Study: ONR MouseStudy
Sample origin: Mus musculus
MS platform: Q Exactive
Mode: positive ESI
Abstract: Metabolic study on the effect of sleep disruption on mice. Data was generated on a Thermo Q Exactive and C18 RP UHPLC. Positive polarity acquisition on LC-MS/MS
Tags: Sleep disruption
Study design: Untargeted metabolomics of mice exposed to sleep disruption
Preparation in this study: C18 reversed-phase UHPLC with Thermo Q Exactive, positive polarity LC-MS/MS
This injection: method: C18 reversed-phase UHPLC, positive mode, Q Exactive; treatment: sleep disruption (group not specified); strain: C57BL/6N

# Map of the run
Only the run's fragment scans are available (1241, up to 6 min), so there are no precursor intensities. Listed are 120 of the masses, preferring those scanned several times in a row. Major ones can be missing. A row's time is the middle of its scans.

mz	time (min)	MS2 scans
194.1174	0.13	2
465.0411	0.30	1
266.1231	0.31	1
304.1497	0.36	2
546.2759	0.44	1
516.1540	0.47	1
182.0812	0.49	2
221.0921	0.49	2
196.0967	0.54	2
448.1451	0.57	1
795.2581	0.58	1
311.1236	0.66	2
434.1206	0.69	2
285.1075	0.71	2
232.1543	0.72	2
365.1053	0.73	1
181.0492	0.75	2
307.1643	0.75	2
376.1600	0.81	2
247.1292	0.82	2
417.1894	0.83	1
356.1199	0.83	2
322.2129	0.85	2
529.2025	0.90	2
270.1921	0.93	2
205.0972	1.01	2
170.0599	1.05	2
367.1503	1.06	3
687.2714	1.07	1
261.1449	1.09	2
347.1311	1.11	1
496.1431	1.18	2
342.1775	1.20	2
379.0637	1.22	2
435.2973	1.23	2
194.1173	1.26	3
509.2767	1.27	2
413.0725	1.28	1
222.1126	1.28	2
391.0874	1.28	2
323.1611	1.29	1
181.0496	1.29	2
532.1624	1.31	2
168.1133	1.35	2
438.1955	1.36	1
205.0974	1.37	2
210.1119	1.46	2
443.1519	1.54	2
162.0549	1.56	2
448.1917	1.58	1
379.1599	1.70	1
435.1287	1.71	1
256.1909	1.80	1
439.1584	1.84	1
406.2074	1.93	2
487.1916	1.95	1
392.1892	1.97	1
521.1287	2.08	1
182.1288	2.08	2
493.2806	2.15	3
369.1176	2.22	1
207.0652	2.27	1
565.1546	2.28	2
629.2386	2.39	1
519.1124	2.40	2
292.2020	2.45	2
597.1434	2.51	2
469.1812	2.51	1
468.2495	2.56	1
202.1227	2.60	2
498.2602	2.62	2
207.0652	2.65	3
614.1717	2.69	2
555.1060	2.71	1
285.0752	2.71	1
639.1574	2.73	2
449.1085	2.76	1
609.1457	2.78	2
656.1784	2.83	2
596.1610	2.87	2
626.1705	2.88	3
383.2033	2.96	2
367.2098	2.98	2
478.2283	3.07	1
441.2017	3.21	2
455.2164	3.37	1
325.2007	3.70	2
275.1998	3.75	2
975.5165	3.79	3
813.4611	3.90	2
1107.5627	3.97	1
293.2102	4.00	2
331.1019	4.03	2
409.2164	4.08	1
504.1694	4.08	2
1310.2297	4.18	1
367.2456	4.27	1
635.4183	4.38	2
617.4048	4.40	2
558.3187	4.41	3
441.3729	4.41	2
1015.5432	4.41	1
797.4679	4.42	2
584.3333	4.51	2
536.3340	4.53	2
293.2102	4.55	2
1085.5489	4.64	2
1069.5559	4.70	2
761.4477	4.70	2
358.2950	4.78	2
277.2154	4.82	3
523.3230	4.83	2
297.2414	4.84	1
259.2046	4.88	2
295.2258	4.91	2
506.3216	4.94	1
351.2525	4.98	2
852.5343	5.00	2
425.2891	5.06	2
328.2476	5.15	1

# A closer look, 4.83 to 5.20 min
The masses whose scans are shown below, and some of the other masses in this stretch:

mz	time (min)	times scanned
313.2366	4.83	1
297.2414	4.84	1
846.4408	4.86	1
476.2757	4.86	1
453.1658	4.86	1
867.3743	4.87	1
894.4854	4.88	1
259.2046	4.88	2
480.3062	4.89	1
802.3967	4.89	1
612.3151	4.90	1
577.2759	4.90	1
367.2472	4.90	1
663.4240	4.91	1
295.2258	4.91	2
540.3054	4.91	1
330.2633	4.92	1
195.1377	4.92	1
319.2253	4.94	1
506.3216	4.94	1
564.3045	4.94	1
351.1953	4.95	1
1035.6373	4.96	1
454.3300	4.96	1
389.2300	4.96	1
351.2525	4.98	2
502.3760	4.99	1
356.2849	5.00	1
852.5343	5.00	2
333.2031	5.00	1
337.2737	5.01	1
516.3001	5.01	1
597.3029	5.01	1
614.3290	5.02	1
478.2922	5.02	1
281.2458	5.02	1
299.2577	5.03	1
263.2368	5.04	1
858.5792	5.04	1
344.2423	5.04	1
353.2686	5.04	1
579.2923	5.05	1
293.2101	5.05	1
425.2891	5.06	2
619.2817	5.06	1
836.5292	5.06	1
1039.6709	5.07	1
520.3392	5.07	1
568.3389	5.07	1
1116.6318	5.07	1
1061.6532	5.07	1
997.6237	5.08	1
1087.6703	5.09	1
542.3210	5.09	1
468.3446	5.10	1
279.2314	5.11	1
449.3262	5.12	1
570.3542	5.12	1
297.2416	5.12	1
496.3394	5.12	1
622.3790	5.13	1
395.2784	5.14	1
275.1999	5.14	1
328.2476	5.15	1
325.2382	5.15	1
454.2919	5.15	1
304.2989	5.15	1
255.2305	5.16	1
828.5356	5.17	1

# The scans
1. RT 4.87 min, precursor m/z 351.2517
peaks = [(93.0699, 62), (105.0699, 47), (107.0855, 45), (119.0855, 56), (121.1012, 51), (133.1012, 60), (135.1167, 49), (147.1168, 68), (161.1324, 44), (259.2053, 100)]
Ion C21H35O4+, likely [M+H]+ of C21H34O4; structure open. Confidence 0.93.
Annotated peaks:
  259.2053 = C18H27O+ (loss of C3H8O3)
  161.1324 = C12H17+
  147.1168 = C11H15+
  135.1167 = C10H15+
  133.1012 = C10H13+
  121.1012 = C9H13+
  119.0855 = C9H11+
  107.0855 = C8H11+
  105.0699 = C8H9+
  93.0699 = C7H9+

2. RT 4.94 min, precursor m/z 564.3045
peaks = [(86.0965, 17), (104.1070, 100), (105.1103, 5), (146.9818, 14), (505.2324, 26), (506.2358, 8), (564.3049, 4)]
Tentatively the lipid LPC 20:5 (C28H48NO7P, [M+Na]+). Confidence 0.51.
Annotated peaks:
  564.3049 = C28H48NNaO7P+ (precursor)
  505.2324 = C25H39NaO7P+ (loss of C3H9N)
  146.9818 = C2H5NaO4P+
  104.1070 = C5H14NO+
  86.0965 = C5H12N+

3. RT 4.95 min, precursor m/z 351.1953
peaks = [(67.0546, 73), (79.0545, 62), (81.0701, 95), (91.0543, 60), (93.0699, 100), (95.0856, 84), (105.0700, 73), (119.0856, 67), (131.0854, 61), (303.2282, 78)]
Ion formula probably C23H27O3+. Confidence 0.52.
Annotated peaks:
  131.0854 = C10H11+
  119.0856 = C9H11+
  105.0700 = C8H9+
  95.0856 = C7H11+
  93.0699 = C7H9+
  91.0543 = C7H7+
  81.0701 = C6H9+
  79.0545 = C6H7+
  67.0546 = C5H7+

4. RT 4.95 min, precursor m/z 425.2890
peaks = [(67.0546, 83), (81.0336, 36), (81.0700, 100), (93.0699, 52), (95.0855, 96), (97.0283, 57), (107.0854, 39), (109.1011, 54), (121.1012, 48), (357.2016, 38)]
The ion is C24H41O6+. Confidence 1.00.
Annotated peaks:
  121.1012 = C9H13+
  109.1011 = C8H13+
  107.0854 = C8H11+
  97.0283 = C5H5O2+
  95.0855 = C7H11+
  93.0699 = C7H9+
  81.0700 = C6H9+
  81.0336 = C5H5O+
  67.0546 = C5H7+

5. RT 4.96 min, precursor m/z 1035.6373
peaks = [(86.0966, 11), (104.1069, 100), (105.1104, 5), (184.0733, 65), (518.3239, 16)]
Likely the lipid LPC 18:3 (C26H48NO7P, [2M+H]+). This ion alone may not settle the call. Confidence 0.78.
Annotated peaks:
  184.0733 = C5H15NO4P+
  104.1069 = C5H14NO+
  86.0966 = C5H12N+

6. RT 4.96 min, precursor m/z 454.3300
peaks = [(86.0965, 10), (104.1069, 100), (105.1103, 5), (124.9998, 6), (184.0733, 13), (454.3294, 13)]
Likely the lipid LPC O-14:0 (C22H48NO6P, [M+H]+). Confidence 0.80.
Annotated peaks:
  454.3294 = C22H49NO6P+ (precursor)
  184.0733 = C5H15NO4P+
  124.9998 = C2H6O4P+
  104.1069 = C5H14NO+
  86.0965 = C5H12N+

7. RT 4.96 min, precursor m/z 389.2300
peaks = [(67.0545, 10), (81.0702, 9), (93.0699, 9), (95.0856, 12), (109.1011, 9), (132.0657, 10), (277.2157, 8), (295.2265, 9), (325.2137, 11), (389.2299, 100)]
Ion formula probably C23H33O5+. A better scan would help confirm this. Confidence 0.82.
Annotated peaks:
  389.2299 = C23H33O5+ (precursor)
  277.2157 = C18H29O2+
  109.1011 = C8H13+
  95.0856 = C7H11+
  93.0699 = C7H9+
  81.0702 = C6H9+
  67.0545 = C5H7+

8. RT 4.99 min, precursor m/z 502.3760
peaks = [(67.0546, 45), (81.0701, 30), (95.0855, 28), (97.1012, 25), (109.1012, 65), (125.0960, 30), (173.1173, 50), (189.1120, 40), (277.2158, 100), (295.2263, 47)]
Small ions: 109.1012 C8H13+, 97.1012 C7H13+, 95.0855 C7H11+, 81.0701 C6H9+, 67.0546 C5H7+. No confident formula. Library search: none.

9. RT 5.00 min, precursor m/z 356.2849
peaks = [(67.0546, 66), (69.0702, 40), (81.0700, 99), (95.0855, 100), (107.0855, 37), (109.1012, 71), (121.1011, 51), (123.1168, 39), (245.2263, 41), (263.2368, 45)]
Small ions: 123.1168 C9H15+, 121.1011 C9H13+, 109.1012 C8H13+, 107.0855 C8H11+, 95.0855 C7H11+, 81.0700 C6H9+, 69.0702 C5H9+, 67.0546 C5H7+. No confident formula. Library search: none.

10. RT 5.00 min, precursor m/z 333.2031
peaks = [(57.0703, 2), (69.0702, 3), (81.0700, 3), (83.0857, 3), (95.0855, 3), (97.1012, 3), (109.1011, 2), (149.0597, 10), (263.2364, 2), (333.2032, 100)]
Ion C18H30NaO4+, likely [M+Na]+ of C18H30O4; structure open. Confidence 0.71.
Annotated peaks:
  333.2032 = C18H30NaO4+ (precursor)
  149.0597 = C9H9O2+
  109.1011 = C8H13+
  97.1012 = C7H13+
  95.0855 = C7H11+
  83.0857 = C6H11+
  81.0700 = C6H9+
  69.0702 = C5H9+
  57.0703 = C4H9+

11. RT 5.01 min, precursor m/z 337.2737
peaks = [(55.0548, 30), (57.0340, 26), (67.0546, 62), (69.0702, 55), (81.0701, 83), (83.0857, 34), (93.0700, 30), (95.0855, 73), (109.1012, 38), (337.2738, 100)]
Likely the lipid MG 18:2 (C21H38O4, [M+H-H2O]+). Confidence 0.70.
Annotated peaks:
  337.2738 = C21H37O3+ (precursor)
  109.1012 = C8H13+
  95.0855 = C7H11+
  93.0700 = C7H9+
  83.0857 = C6H11+
  81.0701 = C6H9+
  69.0702 = C5H9+
  67.0546 = C5H7+
  57.0340 = C3H5O+
  55.0548 = C4H7+

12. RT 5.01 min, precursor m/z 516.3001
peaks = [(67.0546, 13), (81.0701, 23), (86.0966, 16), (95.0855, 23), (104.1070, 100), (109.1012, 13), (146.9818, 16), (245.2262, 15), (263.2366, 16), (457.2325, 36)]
Small ions: 109.1012 C8H13+, 104.1070 C5H14NO+, 95.0855 C7H11+, 86.0966 C5H12N+, 81.0701 C6H9+, 67.0546 C5H7+. Possible markers: 104.1070 (choline), 86.0966 (leucine or isoleucine immonium). No confident formula. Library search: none.

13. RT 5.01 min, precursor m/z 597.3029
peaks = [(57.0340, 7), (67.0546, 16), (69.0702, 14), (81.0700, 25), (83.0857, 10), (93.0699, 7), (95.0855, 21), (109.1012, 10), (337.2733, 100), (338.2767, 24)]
Tentatively the lipid LPI 18:2 (C27H49O12P, [M+H]+). Confidence 0.64.
Annotated peaks:
  337.2733 = C21H37O3+
  109.1012 = C8H13+
  95.0855 = C7H11+
  93.0699 = C7H9+
  83.0857 = C6H11+
  81.0700 = C6H9+
  69.0702 = C5H9+
  67.0546 = C5H7+
  57.0340 = C3H5O+

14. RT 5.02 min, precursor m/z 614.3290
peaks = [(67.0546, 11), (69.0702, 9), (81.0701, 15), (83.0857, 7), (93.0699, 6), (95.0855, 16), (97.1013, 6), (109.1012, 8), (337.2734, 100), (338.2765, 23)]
Comes out with scan 13, and the two masses fit one molecule, C27H49O12P, as [M+H]+ there and [M+NH4]+ here. Tentatively the lipid LPI 18:2 (C27H49O12P, [M+NH4]+). Confidence 0.59.
Annotated peaks:
  337.2734 = C21H37O3+
  109.1012 = C8H13+
  97.1013 = C7H13+
  95.0855 = C7H11+
  93.0699 = C7H9+
  83.0857 = C6H11+
  81.0701 = C6H9+
  69.0702 = C5H9+
  67.0546 = C5H7+

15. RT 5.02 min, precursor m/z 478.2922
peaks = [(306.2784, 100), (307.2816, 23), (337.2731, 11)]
[M+H]+ of C23H44NO7P; a weak lead is GP-NAE 18:2, CCCCCC=CCC=CCCCCCCCC(=O)NCCOP(=O)(O)OCC(O)CO or something close to it. Confidence 0.57. Class: Glycerophospholipids.
Annotated peaks:
  337.2731 = C21H37O3+
  306.2784 = C20H36NO+

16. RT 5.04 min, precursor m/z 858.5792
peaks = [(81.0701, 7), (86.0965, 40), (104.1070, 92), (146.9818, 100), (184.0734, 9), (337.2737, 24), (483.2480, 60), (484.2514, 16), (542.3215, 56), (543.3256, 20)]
Ion formula probably C40H85NNaO16+. This ion alone may not settle the call.

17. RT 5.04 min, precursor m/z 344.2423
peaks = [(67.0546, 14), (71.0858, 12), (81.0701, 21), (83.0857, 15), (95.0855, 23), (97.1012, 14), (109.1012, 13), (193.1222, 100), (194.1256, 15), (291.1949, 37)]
The ion is C18H34NO5+. This ion alone may not settle the call. Confidence 0.94.
Annotated peaks:
  291.1949 = C18H27O3+ (loss of 2 H2O + NH3)
  109.1012 = C8H13+
  97.1012 = C7H13+
  95.0855 = C7H11+
  83.0857 = C6H11+
  81.0701 = C6H9+
  71.0858 = C5H11+
  67.0546 = C5H7+

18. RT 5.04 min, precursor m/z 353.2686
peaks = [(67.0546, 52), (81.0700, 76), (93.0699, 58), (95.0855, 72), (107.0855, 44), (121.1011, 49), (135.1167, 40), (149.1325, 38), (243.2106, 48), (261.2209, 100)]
The ion is C21H37O4+. Confidence 1.00. Class: Fatty Acyls.
Annotated peaks:
  261.2209 = C18H29O+ (loss of C3H8O3)
  243.2106 = C18H27+
  149.1325 = C11H17+
  135.1167 = C10H15+
  121.1011 = C9H13+
  107.0855 = C8H11+
  95.0855 = C7H11+
  93.0699 = C7H9+
  81.0700 = C6H9+
  67.0546 = C5H7+

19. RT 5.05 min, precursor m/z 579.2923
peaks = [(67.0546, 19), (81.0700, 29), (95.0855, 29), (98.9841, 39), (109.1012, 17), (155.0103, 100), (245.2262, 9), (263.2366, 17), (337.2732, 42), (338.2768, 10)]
Comes out with scan 13, and together they fit one molecule, C27H49O12P, as [M+H]+ there and [M+H-H2O]+ here. The ion is then C27H48O11P+.
Annotated peaks:
  337.2732 = C21H37O3+
  263.2366 = C18H31O+
  245.2262 = C18H29+
  155.0103 = C3H8O5P+
  109.1012 = C8H13+
  98.9841 = H4O4P+
  95.0855 = C7H11+
  81.0700 = C6H9+
  67.0546 = C5H7+

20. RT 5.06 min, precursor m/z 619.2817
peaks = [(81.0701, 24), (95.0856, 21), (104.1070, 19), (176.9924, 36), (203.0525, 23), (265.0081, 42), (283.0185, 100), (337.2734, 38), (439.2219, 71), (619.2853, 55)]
Elutes with scan 13, and together they fit one molecule, C27H49O12P, as [M+H]+ there and [M+Na]+ here. Tentatively the lipid LPI 18:2 (C27H49O12P, [M+Na]+). Confidence 0.58.
Annotated peaks:
  619.2853 = C27H49NaO12P+ (precursor)
  439.2219 = C21H37NaO6P+
  283.0185 = C6H13NaO9P+
  265.0081 = C6H11NaO8P+
  203.0525 = C6H12NaO6+
  176.9924 = C3H7NaO5P+
  95.0856 = C7H11+
  81.0701 = C6H9+

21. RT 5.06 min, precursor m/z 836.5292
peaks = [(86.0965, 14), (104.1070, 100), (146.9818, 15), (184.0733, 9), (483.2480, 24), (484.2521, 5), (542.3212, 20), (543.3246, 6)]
Small ions: 104.1070 C5H14NO+, 86.0965 C5H12N+. Possible markers: 104.1070 (choline). No confident formula. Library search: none.

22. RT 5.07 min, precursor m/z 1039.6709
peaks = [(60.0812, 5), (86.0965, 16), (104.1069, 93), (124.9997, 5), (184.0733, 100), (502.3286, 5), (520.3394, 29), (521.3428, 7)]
Ion formula probably C52H101N2O14P2+. Confidence 0.84.
Annotated peaks:
  184.0733 = C5H15NO4P+
  124.9997 = C2H6O4P+
  104.1069 = C5H14NO+
  86.0965 = C5H12N+
  60.0812 = C3H10N+

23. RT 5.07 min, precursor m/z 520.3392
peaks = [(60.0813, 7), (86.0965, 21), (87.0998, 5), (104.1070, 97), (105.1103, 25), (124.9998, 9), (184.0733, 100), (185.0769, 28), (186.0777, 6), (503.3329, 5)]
lysophosphatidylcholine; LPC 18:2; C26H50NO7P; [M+H]+. Double-bond position and branching are not determined.
Annotated peaks:
  184.0733 = C5H15NO4P+
  124.9998 = C2H6O4P+
  104.1070 = C5H14NO+
  86.0965 = C5H12N+
  60.0813 = C3H10N+

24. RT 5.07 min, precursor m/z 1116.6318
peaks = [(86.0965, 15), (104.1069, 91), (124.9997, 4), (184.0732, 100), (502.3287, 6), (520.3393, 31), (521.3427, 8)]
Small ions: 104.1069 C5H14NO+, 86.0965 C5H12N+. Possible markers: 104.1069 (choline). No confident formula. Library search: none.

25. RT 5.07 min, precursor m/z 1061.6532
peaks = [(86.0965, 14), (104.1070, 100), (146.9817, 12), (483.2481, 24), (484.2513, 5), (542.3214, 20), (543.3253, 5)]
Comes out with scan 23, and together they fit one molecule, C26H50NO7P, as [M+H]+ there and [2M+Na]+ here. That would make the ion C52H100N2NaO14P2+.
Annotated peaks:
  146.9817 = C2H5NaO4P+
  104.1070 = C5H14NO+
  86.0965 = C5H12N+

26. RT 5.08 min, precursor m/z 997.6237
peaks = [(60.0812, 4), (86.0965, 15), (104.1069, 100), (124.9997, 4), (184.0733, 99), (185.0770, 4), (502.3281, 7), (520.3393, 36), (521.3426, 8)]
Small ions: 104.1069 C5H14NO+, 86.0965 C5H12N+. Possible markers: 104.1069 (choline). No confident formula. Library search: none.

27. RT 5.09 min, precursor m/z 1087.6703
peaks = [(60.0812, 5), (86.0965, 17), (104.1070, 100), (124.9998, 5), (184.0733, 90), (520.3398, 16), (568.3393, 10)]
Ion formula probably C56H101N2O14P2+. Confidence 0.59.
Annotated peaks:
  184.0733 = C5H15NO4P+
  124.9998 = C2H6O4P+
  104.1070 = C5H14NO+
  86.0965 = C5H12N+
  60.0812 = C3H10N+

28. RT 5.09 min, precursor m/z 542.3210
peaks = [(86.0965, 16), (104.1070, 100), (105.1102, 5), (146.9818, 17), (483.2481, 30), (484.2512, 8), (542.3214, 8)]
Elutes with scan 23, and together they fit one molecule, C26H50NO7P, as [M+H]+ there and [M+Na]+ here. That would make the ion C26H50NNaO7P+.
Annotated peaks:
  542.3214 = C26H50NNaO7P+ (precursor)
  483.2481 = C23H41NaO7P+ (loss of C3H9N)
  146.9818 = C2H5NaO4P+
  104.1070 = C5H14NO+
  86.0965 = C5H12N+

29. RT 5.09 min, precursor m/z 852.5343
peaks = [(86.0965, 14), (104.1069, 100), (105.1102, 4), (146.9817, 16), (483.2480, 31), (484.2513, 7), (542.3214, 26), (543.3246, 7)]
Small ions: 104.1069 C5H14NO+, 86.0965 C5H12N+. Possible markers: 104.1069 (choline). No confident formula. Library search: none.

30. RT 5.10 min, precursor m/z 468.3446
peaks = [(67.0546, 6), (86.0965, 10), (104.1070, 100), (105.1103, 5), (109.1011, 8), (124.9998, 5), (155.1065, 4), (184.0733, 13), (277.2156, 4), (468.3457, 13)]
Likely the lipid LPC O-15:0 (C23H50NO6P, [M+H]+). Confidence 0.71.
Annotated peaks:
  468.3457 = C23H51NO6P+ (precursor)
  184.0733 = C5H15NO4P+
  155.1065 = C9H15O2+
  124.9998 = C2H6O4P+
  109.1011 = C8H13+
  104.1070 = C5H14NO+
  86.0965 = C5H12N+
  67.0546 = C5H7+

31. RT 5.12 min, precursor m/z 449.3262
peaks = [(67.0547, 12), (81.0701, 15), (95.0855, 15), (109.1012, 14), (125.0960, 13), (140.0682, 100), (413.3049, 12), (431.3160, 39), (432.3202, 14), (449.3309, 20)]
Ion formula probably C27H45O5+. This ion alone may not settle the call. Confidence 0.76.
Annotated peaks:
  449.3309 = C27H45O5+ (precursor)
  431.3160 = C27H43O4+ (loss of H2O)
  413.3049 = C27H41O3+ (loss of 2 H2O)
  125.0960 = C8H13O+
  109.1012 = C8H13+
  95.0855 = C7H11+
  81.0701 = C6H9+
  67.0547 = C5H7+

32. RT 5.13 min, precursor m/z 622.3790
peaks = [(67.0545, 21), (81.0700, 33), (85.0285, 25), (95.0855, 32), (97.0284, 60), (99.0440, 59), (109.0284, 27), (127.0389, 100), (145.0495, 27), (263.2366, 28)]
Ion C30H56NO12+, likely [M+NH4]+ of C30H52O12; structure open. Confidence 1.00.
Structure candidates for C30H52O12 [M+NH4]+, most likely first:
  CCCCCC=CCC=CCCCCCCCC(=O)OCC1(OC2OC(CO)C(O)C(O)C2O)OC(CO)C(O)C1O, p=6%
  CCCCCC=CCC=CCCCCCCCC(=O)OCC1OC(OC2(CO)OC(CO)C(O)C2O)C(O)C(O)C1O, p=6%
  CCCCCC=CCC=CCCCCCCCC(=O)OCC1OC(CO)(OC2OC(CO)C(O)C(O)C2O)C(O)C1O, p=3%
  CCCCCC=CCC=CCCCCCCCC(=O)OCC1OC(OC2OC(CO)C(O)C(O)C2O)C(O)C(O)C1O, p=3%
  none of these, p=82%
Annotated peaks:
  263.2366 = C18H31O+
  145.0495 = C6H9O4+
  127.0389 = C6H7O3+
  109.0284 = C6H5O2+
  99.0440 = C5H7O2+
  97.0284 = C5H5O2+
  95.0855 = C7H11+
  85.0285 = C4H5O2+
  81.0700 = C6H9+
  67.0545 = C5H7+

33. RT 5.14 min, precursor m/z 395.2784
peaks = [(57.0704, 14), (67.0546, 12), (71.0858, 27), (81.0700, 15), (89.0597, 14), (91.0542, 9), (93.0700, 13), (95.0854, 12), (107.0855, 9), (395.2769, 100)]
Ion formula probably C23H39O5+. Confidence 0.54.
Annotated peaks:
  395.2769 = C23H39O5+ (precursor)
  107.0855 = C8H11+
  95.0854 = C7H11+
  93.0700 = C7H9+
  91.0542 = C7H7+
  81.0700 = C6H9+
  71.0858 = C5H11+
  67.0546 = C5H7+
  57.0704 = C4H9+

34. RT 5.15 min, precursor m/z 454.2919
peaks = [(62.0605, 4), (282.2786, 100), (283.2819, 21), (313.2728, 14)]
Likely the lipid LPE 16:0 (C21H44NO7P, [M+H]+). Confidence 0.86.
Annotated peaks:
  313.2728 = C19H37O3+
  282.2786 = C18H36NO+
  62.0605 = C2H8NO+

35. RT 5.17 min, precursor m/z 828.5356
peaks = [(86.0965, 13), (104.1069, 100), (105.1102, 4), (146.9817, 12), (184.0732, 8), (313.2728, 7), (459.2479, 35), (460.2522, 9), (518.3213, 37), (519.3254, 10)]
Small ions: 104.1069 C5H14NO+, 86.0965 C5H12N+. Possible markers: 104.1069 (choline). No confident formula. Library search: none.

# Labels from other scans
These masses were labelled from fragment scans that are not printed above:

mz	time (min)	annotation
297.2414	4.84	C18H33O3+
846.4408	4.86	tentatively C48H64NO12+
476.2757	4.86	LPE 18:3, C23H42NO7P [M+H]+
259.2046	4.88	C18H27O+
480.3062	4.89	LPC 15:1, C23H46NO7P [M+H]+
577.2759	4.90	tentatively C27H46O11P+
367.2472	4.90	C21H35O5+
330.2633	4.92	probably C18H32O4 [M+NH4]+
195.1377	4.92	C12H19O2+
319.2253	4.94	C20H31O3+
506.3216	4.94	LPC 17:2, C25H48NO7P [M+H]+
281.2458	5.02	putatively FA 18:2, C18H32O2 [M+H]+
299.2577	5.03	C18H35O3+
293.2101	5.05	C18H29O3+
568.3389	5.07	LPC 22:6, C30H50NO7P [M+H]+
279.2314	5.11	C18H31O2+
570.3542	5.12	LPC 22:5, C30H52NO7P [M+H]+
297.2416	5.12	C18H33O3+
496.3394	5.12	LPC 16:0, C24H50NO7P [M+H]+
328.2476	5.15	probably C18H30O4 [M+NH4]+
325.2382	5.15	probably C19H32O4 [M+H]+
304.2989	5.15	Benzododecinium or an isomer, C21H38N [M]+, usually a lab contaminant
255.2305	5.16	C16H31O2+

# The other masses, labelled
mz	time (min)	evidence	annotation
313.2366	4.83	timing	probably [M+H]+ of the molecule that gives 330.2633 (C18H32O4)
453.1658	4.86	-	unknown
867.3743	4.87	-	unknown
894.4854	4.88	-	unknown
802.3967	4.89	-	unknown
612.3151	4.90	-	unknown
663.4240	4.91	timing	probably [2M+K]+ of the molecule that gives 330.2633 (C18H32O4)
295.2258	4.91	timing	probably [M+H-H2O]+ of the molecule that gives 330.2633 (C18H32O4)
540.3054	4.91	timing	probably [M+Na]+ of the molecule that gives 1035.6373 (likely LPC 18:3)
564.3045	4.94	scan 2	tentatively LPC 20:5, C28H48NO7P [M+Na]+
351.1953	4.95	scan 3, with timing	tentatively C23H27O3+, though it may just be [M+K]+ of the molecule that gives 330.2633 (C18H32O4)
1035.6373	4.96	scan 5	likely LPC 18:3, C26H48NO7P [2M+H]+
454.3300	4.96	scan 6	likely LPC O-14:0, C22H48NO6P [M+H]+
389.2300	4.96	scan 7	tentatively C23H33O5+
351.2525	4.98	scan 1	probably C21H34O4 [M+H]+
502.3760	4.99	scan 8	unknown
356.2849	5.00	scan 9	unknown
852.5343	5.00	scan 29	unknown
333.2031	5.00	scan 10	probably C18H30O4 [M+Na]+
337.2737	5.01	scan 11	likely MG 18:2, C21H38O4 [M+H-H2O]+
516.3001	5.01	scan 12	unknown
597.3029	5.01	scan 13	tentatively LPI 18:2, C27H49O12P [M+H]+
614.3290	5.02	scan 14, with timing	probably [M+NH4]+ of the molecule that gives 597.3029 (tentatively LPI 18:2)
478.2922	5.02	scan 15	tentatively GP-NAE 18:2 or an isomer, C23H44NO7P [M+H]+
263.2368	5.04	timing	probably [M+H-H2O]+ of the molecule that gives 281.2458 (putatively FA 18:2)
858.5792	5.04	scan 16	tentatively C40H85NNaO16+
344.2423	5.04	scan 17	probably C18H34NO5+
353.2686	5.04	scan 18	C21H37O4+
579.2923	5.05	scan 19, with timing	probably [M+H-H2O]+ of the molecule that gives 597.3029 (tentatively LPI 18:2)
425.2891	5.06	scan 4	C24H41O6+
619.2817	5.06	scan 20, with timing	probably [M+Na]+ of the molecule that gives 597.3029 (tentatively LPI 18:2)
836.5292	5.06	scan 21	unknown
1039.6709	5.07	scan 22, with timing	probably [2M+H]+ of the molecule that gives 520.3392 (LPC 18:2)
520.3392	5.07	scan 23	LPC 18:2, C26H50NO7P [M+H]+
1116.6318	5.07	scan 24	unknown
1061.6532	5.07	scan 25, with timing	probably [2M+Na]+ of the molecule that gives 520.3392 (LPC 18:2)
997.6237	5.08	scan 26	unknown
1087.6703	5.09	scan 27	tentatively C56H101N2O14P2+
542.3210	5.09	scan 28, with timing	probably [M+Na]+ of the molecule that gives 520.3392 (LPC 18:2)
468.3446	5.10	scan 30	likely LPC O-15:0, C23H50NO6P [M+H]+
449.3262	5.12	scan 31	tentatively C27H45O5+
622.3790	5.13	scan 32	probably C30H52O12 [M+NH4]+
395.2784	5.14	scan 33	tentatively C23H39O5+
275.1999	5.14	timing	probably [M+H-2H2O]+ of the molecule that gives 328.2476 (C18H30O4)
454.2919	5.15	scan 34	likely LPE 16:0, C21H44NO7P [M+H]+
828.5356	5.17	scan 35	unknown

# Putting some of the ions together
- At 4.92 min, 4 masses probably come from one molecule, C18H32O4: 330.2633 [M+NH4]+, 313.2366 [M+H]+, 295.2258 [M+H-H2O]+ and 663.4240 [2M+K]+.
- At 4.96 min, 2 masses probably come from one molecule, likely LPC 18:3 (C26H48NO7P): 1035.6373 [2M+H]+ and 540.3054 [M+Na]+.
- At 5.01 min, 4 masses probably come from one molecule, tentatively LPI 18:2 (C27H49O12P): 597.3029 [M+H]+, 619.2817 [M+Na]+, 614.3290 [M+NH4]+ and 579.2923 [M+H-H2O]+.
- At 5.02 min, 2 masses probably come from one molecule, putatively FA 18:2 (C18H32O2): 281.2458 [M+H]+ and 263.2368 [M+H-H2O]+.
- At 5.07 min, 4 masses probably come from one molecule, LPC 18:2 (C26H50NO7P): 520.3392 [M+H]+, 542.3210 [M+Na]+, 1039.6709 [2M+H]+ and 1061.6532 [2M+Na]+.
- At 5.15 min, 2 masses probably come from one molecule, C18H30O4: 328.2476 [M+NH4]+ and 275.1999 [M+H-2H2O]+.